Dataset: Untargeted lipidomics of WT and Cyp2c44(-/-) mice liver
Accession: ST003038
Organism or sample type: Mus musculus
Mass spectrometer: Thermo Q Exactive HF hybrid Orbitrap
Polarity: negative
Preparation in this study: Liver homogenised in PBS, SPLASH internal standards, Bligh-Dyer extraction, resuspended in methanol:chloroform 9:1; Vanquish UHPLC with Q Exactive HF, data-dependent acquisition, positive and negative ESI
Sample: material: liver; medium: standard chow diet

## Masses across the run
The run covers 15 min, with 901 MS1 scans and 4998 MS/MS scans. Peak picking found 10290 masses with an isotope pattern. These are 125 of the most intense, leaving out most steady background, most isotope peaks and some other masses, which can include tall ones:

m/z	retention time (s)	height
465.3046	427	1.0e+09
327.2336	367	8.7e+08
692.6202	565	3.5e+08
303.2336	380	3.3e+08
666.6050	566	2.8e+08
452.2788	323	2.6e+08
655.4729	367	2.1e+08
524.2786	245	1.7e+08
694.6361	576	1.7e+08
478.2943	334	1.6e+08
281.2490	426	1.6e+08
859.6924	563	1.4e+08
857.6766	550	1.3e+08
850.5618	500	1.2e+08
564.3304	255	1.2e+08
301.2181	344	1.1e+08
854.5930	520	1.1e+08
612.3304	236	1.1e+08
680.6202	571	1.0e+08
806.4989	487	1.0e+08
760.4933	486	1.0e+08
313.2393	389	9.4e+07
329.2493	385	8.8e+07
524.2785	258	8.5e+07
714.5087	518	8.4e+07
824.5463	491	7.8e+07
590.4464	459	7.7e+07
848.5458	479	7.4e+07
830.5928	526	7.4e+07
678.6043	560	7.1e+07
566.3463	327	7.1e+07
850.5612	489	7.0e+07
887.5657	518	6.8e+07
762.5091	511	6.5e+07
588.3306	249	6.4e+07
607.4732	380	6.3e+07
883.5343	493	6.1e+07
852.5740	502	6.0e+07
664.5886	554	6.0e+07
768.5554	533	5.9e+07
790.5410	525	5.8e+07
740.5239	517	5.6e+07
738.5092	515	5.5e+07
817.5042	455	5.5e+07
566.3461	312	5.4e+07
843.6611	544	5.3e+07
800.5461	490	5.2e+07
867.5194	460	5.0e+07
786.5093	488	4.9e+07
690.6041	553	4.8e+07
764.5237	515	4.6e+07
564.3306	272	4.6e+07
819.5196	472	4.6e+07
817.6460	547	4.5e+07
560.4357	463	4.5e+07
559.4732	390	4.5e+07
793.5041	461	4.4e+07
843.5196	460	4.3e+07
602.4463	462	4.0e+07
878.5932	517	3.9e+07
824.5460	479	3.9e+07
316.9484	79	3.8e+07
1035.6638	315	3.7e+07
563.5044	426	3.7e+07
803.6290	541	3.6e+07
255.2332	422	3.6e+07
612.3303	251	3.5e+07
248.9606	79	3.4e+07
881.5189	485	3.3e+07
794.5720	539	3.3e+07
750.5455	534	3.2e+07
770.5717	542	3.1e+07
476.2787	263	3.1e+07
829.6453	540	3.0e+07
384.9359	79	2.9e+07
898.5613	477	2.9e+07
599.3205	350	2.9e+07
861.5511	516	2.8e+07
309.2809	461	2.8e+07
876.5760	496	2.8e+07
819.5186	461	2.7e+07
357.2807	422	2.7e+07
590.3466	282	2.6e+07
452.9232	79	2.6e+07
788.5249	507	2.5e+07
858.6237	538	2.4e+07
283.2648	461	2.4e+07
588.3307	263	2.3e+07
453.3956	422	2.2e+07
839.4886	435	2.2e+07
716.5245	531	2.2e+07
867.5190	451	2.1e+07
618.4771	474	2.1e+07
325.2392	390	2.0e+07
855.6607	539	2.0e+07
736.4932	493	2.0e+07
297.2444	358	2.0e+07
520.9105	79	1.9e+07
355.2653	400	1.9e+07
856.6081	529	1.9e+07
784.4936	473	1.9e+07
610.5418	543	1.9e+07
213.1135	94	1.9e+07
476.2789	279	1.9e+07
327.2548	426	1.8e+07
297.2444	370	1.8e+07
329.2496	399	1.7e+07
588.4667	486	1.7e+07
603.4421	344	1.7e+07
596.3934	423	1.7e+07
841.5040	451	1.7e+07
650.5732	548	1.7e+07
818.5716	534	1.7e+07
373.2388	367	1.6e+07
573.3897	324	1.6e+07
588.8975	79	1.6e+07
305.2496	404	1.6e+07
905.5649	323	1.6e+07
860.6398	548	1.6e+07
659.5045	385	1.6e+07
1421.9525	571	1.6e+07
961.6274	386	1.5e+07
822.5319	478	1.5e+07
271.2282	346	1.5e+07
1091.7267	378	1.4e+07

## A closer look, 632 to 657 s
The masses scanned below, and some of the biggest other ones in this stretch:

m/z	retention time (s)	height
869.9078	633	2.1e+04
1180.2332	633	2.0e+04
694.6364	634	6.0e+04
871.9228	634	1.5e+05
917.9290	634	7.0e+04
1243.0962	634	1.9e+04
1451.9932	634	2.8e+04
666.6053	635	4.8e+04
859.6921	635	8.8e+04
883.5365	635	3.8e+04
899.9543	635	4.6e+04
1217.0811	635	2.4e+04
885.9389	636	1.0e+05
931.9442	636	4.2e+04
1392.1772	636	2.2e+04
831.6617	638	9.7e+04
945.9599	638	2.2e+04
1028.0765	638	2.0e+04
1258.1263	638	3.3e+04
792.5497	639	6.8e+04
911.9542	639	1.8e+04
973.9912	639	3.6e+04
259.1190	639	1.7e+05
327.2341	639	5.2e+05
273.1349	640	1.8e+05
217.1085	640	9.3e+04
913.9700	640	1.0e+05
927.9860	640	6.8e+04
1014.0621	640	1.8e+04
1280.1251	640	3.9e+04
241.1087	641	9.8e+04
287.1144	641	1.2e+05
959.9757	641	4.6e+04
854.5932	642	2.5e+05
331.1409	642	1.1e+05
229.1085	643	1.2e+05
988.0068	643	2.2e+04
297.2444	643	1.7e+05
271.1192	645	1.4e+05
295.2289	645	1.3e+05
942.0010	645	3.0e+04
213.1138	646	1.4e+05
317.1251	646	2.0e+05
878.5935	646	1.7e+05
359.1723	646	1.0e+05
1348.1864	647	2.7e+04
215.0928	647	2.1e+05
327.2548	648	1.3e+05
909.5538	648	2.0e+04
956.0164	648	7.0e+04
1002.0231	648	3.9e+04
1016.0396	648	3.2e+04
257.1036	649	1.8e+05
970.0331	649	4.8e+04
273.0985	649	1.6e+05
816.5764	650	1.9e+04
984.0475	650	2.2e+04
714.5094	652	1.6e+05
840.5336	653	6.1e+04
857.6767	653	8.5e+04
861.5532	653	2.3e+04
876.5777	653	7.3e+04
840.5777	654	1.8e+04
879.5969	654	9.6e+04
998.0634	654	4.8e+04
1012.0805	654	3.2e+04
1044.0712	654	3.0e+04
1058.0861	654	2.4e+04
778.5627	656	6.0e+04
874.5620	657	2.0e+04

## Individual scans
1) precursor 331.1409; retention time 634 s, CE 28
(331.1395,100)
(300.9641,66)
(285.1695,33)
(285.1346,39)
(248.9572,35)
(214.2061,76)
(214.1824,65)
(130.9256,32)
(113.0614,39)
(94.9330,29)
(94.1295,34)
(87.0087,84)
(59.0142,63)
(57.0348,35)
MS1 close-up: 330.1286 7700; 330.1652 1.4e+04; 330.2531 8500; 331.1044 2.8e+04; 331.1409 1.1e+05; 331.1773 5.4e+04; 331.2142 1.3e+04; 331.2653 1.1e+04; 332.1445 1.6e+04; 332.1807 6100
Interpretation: Best ion formula, uncertain: C15H23O8-. The spectrum may be mixed.

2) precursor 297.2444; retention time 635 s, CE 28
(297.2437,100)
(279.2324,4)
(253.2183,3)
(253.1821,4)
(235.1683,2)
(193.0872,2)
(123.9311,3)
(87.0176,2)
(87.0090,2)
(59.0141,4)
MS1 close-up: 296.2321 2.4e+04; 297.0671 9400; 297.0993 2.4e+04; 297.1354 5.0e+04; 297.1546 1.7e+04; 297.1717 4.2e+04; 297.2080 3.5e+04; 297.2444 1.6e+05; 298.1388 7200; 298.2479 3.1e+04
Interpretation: Ion formula C18H33O3-; adduct and structure open.

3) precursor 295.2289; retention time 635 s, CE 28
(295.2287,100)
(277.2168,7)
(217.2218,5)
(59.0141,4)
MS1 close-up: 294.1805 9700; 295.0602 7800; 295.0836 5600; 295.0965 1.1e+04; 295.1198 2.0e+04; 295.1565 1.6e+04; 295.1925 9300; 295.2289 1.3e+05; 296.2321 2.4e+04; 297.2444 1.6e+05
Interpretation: Assigned ions: 277.2168 C18H29O2-, 59.0141 C2H3O2-. Ion formula C18H31O3-; adduct and structure open.

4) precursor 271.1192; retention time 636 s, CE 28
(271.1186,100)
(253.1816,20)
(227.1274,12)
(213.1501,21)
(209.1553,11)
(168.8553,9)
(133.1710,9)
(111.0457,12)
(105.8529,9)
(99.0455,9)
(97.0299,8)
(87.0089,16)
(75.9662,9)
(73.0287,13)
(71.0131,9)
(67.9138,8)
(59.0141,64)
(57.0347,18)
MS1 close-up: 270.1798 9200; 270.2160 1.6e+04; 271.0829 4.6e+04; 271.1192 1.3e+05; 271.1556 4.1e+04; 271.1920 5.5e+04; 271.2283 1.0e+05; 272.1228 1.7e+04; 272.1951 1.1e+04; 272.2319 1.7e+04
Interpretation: Ion formula C13H19O6-; adduct and structure open. Another ion of the same compound would help confirm this.

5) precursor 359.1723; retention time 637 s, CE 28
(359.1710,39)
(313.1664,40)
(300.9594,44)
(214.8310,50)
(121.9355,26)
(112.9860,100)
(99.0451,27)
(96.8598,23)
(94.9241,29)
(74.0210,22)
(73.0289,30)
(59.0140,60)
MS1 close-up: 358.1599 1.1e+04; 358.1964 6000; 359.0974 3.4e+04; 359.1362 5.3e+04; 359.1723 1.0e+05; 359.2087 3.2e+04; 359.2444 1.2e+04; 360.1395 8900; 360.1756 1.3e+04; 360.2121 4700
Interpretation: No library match. No formula scored well. Precursor loses CH2O2 to 313.1664. Small ions: 99.0451 C5H7O2-, 59.0140 C2H3O2-. The spectrum may be mixed.

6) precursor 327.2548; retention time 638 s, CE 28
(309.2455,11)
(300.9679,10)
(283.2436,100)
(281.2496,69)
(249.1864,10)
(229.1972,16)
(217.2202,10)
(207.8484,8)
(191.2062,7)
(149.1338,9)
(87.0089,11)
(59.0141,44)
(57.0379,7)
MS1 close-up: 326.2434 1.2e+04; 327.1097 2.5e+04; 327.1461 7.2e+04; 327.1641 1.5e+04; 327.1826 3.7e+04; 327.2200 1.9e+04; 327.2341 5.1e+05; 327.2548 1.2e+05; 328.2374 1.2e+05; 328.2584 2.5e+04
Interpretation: Ion formula C19H35O4-; adduct and structure open. The spectrum may be mixed.

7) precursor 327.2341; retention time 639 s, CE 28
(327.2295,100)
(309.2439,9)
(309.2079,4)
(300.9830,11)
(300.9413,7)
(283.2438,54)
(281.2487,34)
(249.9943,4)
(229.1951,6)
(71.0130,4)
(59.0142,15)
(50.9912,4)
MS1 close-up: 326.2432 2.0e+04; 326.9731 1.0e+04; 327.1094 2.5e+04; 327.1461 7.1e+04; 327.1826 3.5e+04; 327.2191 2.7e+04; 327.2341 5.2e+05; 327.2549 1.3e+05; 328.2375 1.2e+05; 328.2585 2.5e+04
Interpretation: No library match. No formula scored well. Precursor loses CO2 to 283.2438. Small ions: 59.0142 C2H3O2-.

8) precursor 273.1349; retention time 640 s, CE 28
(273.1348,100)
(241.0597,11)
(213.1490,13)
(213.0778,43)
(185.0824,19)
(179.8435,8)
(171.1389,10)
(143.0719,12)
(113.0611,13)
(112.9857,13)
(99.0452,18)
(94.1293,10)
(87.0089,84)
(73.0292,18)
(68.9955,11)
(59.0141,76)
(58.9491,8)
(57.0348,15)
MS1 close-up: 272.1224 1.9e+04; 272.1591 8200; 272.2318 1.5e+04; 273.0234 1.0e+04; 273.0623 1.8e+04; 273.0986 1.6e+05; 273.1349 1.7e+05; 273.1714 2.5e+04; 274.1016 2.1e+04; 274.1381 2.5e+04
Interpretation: Peaks explained: 213.0778 C10H13O5-, 185.0824 C9H13O4-, 87.0089 C3H3O3-, 59.0141 C2H3O2-. Ion formula C13H21O6-; adduct and structure open.

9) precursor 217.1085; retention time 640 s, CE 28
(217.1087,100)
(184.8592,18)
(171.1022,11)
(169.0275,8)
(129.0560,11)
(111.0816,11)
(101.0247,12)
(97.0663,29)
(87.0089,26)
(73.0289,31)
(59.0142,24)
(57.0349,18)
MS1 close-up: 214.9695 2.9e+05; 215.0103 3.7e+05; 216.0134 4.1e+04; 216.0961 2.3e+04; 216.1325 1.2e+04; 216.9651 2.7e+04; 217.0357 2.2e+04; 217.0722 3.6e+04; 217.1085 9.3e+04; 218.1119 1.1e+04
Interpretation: Fragment formulas: 97.0663 C6H9O-, 73.0289 C3H5O2-. Ion formula C10H17O5-; adduct and structure open.

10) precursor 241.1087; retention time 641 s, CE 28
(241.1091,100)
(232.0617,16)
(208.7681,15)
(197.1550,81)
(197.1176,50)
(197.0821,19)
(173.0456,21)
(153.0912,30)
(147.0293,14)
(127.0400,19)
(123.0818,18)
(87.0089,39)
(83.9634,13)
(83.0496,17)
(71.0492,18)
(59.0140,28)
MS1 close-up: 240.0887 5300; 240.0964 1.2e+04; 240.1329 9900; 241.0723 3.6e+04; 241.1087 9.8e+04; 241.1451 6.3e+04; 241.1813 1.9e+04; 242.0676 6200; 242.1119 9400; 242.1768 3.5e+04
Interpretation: Peaks explained: 173.0456 C7H9O5-, 127.0400 C6H7O3-, 87.0089 C3H3O3-, 59.0140 C2H3O2-. Best ion formula, uncertain: C12H17O5-. The spectrum may be mixed.

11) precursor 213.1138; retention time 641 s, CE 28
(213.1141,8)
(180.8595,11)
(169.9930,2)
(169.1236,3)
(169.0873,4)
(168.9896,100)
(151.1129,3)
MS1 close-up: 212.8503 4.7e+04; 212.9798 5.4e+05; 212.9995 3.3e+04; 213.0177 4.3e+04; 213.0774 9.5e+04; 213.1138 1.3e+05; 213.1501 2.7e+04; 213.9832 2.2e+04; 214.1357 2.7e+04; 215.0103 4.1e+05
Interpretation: Best ion formula, uncertain: C11H17O4-. Another ion of the same compound would help confirm this. Some main peaks are unassigned, so the spectrum may be mixed. The spectrum may be mixed.

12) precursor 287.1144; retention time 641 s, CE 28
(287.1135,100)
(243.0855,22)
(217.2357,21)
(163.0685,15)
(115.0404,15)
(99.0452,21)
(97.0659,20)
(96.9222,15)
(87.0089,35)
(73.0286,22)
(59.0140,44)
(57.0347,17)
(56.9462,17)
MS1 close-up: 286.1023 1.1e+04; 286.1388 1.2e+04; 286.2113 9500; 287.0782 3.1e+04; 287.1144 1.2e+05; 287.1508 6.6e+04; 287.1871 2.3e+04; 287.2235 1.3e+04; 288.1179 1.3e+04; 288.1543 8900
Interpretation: Best ion formula, uncertain: C13H19O7-. Another ion of the same compound would help confirm this. The spectrum may be mixed.

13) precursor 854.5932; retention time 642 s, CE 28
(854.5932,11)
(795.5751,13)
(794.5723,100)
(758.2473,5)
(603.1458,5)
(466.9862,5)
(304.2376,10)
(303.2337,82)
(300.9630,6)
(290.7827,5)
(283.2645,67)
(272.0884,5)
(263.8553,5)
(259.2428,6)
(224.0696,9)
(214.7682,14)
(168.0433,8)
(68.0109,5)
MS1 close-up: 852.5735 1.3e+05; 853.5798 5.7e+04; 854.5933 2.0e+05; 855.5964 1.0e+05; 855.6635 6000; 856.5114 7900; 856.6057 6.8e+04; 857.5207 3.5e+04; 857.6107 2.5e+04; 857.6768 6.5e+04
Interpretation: Assigned ions: 794.5723 C45H81NO8P-, 303.2337 C20H31O2-. phosphatidylcholine; PC 18:0_20:4; C46H84NO8P; [M+HCOO]-.

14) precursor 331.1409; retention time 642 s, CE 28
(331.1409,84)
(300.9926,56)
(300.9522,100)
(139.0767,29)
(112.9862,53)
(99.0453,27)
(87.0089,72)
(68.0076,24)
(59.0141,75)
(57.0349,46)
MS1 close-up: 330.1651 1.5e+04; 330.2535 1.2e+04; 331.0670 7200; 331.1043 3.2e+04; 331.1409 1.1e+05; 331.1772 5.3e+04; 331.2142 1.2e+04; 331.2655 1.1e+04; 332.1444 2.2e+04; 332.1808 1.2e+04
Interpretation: Best ion formula, uncertain: C15H23O8-. This scan alone may not settle the call. The spectrum may be mixed.

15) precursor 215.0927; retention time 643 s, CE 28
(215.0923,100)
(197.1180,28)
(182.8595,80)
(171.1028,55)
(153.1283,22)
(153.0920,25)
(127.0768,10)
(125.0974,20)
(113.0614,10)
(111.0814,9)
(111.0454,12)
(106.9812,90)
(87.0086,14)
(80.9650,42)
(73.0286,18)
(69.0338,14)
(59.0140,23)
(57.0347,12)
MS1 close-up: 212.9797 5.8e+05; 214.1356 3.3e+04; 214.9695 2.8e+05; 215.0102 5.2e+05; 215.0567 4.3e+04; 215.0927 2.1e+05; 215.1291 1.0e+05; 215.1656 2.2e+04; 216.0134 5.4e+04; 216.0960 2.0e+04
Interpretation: Fragment formulas: 171.1028 C9H15O3-, 153.0920 C9H13O2-, 125.0974 C8H13O-, 73.0286 C3H5O2-, 69.0338 C4H5O-, 59.0140 C2H3O2-. Ion formula C10H15O5-; adduct and structure open. The spectrum may be mixed.

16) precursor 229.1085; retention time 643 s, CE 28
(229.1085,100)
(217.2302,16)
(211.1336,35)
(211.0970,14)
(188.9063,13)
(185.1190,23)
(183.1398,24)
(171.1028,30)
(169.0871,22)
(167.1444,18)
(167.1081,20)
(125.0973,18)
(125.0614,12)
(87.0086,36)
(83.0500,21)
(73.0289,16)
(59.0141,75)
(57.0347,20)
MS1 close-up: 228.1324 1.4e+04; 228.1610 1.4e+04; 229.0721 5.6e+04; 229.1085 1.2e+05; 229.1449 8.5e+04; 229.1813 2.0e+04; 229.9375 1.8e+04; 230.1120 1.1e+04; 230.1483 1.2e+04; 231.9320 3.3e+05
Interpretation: Ion formula C11H17O5-; adduct and structure open.

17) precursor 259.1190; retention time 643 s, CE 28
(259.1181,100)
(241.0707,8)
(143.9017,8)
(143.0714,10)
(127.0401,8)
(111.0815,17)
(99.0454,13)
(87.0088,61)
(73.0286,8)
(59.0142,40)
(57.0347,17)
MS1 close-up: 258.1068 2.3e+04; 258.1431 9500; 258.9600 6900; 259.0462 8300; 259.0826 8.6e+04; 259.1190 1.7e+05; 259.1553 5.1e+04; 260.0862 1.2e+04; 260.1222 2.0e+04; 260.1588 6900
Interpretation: Ion formula C12H19O6-; adduct and structure open.

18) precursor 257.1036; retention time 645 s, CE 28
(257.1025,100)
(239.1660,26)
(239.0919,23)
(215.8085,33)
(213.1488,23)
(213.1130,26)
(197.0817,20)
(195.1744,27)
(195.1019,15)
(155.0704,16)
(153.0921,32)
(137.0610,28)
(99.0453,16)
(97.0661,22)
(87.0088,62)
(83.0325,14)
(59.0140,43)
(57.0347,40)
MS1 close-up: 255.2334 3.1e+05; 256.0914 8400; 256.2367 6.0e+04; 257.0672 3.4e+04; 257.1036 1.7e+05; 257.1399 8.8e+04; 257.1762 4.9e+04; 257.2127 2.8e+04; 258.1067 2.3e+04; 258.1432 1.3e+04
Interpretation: Ion formula C12H17O6-; adduct and structure open.

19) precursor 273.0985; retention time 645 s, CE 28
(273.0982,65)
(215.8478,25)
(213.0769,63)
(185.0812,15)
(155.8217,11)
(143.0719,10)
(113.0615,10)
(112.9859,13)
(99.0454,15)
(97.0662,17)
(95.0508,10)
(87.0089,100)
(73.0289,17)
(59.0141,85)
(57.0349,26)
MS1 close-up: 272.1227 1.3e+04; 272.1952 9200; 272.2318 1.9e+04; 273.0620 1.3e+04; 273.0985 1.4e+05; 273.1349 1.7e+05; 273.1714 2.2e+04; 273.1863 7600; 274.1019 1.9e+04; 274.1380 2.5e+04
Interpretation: Ion formula C12H17O7-; adduct and structure open.

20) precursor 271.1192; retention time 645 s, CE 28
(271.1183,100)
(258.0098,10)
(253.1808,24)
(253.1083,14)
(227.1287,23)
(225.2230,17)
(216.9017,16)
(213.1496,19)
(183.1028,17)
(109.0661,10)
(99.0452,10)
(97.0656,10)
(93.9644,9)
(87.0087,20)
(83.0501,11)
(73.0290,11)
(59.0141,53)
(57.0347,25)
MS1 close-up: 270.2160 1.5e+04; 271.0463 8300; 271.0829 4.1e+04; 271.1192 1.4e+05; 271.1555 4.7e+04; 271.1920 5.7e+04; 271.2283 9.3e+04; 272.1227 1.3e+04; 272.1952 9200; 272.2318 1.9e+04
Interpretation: Assigned product ions: 253.1083 C13H17O5-, 227.1287 C12H19O4-, 183.1028 C10H15O3-, 87.0087 C3H3O3-, 59.0141 C2H3O2-, 57.0347 C3H5O-. Ion formula C13H19O6-; adduct and structure open.

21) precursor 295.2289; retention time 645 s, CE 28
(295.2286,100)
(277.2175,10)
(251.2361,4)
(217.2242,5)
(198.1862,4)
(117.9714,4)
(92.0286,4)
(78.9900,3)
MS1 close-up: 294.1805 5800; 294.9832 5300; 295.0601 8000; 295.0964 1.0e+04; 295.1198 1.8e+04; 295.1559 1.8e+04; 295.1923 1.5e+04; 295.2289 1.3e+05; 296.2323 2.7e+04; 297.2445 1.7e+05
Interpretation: Best ion formula, uncertain: C18H31O3-.

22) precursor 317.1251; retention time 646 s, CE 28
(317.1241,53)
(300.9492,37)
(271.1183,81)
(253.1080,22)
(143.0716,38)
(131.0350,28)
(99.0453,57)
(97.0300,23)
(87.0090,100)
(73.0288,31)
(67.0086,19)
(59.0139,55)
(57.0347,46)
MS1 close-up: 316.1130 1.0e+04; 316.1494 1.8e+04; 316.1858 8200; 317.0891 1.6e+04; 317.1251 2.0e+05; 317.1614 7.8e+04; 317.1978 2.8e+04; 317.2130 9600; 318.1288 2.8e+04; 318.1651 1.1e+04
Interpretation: Peaks explained: 271.1183 C13H19O6-, 143.0716 C7H11O3-, 99.0453 C5H7O2-, 87.0090 C3H3O3-, 59.0139 C2H3O2-, 57.0347 C3H5O-. Ion formula C14H21O8-; adduct and structure open.

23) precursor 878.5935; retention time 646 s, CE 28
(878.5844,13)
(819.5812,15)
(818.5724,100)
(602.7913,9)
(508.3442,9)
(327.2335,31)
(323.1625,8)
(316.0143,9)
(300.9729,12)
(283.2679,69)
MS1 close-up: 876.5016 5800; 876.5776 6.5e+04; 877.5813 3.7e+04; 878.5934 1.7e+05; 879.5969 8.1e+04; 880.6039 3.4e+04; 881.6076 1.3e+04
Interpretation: Fragments: 818.5724 C47H81NO8P-, 327.2335 C22H31O2-. C49H85NO10P-; most likely C48H84NO8P as [M+HCOO]-. No structure assigned.

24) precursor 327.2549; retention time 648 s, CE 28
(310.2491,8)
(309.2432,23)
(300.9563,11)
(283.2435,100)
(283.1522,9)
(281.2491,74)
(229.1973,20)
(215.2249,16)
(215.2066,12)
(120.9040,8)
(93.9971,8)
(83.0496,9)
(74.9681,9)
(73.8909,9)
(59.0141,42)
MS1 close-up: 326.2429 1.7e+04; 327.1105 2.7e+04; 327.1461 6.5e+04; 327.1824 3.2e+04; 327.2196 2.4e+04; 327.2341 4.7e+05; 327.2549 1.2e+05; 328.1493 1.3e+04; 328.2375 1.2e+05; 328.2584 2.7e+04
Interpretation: Best ion formula, uncertain: C19H35O4-. The call may need more than this one scan. The spectrum may be mixed.

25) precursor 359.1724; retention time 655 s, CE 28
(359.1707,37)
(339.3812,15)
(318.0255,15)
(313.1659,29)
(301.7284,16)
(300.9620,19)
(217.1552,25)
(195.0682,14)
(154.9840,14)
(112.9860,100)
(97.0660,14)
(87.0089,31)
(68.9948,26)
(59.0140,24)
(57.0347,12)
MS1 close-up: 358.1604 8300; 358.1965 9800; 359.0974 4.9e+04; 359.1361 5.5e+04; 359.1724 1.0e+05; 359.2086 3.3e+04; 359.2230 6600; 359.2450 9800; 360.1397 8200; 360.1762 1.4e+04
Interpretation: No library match. No formula scored well. Small ions: 97.0660 C6H9O-, 87.0089 C3H3O3-, 59.0140 C2H3O2-, 57.0347 C3H5O-. The spectrum may be mixed.

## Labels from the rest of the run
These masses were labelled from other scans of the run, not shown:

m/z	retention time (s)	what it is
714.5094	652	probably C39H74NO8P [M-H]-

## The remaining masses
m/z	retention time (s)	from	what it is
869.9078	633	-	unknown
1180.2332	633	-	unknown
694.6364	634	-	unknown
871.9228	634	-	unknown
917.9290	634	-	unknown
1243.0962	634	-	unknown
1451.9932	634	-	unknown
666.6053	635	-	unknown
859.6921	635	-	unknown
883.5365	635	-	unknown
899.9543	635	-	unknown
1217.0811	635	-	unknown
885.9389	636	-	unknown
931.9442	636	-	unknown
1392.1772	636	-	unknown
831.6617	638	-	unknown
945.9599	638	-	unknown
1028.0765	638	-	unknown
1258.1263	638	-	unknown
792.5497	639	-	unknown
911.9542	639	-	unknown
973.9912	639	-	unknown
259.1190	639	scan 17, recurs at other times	C12H19O6- (perhaps background, or a peak's tail)
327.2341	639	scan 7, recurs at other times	unknown (perhaps background, or a peak's tail)
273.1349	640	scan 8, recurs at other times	C13H21O6- (perhaps background, or a peak's tail)
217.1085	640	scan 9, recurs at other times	C10H17O5- (perhaps background, or a peak's tail)
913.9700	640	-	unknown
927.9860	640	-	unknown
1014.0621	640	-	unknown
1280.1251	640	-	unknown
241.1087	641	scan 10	tentatively C12H17O5- (the spectrum may be mixed)
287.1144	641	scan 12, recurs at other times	tentatively C13H19O7- (the spectrum may be mixed) (perhaps background, or a peak's tail)
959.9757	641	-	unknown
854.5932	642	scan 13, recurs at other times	PC 18:0_20:4, C46H84NO8P [M+HCOO]- (perhaps background, or a peak's tail)
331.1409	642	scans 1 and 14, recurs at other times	tentatively C15H23O8- (the spectrum may be mixed) (perhaps background, or a peak's tail)
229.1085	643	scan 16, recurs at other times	C11H17O5- (perhaps background, or a peak's tail)
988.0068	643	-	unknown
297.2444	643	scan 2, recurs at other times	C18H33O3- (perhaps background, or a peak's tail)
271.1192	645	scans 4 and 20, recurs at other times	probably C13H19O6- (perhaps background, or a peak's tail)
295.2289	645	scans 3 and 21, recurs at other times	C18H31O3- (perhaps background, or a peak's tail)
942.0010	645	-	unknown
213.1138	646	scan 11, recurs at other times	tentatively C11H17O4- (the spectrum may be mixed) (perhaps background, or a peak's tail)
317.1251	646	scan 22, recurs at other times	C14H21O8- (perhaps background, or a peak's tail)
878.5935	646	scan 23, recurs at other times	probably C48H84NO8P [M+HCOO]- (perhaps background, or a peak's tail)
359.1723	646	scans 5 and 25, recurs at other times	unknown (perhaps background, or a peak's tail)
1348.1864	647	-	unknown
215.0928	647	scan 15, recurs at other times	probably C10H15O5- (the spectrum may be mixed) (perhaps background, or a peak's tail)
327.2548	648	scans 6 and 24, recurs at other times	C19H35O4- (the spectrum may be mixed) (perhaps background, or a peak's tail)
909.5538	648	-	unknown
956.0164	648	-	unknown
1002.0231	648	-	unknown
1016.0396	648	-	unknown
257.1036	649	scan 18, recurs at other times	C12H17O6- (perhaps background, or a peak's tail)
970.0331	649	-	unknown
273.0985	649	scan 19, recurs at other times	C12H17O7- (perhaps background, or a peak's tail)
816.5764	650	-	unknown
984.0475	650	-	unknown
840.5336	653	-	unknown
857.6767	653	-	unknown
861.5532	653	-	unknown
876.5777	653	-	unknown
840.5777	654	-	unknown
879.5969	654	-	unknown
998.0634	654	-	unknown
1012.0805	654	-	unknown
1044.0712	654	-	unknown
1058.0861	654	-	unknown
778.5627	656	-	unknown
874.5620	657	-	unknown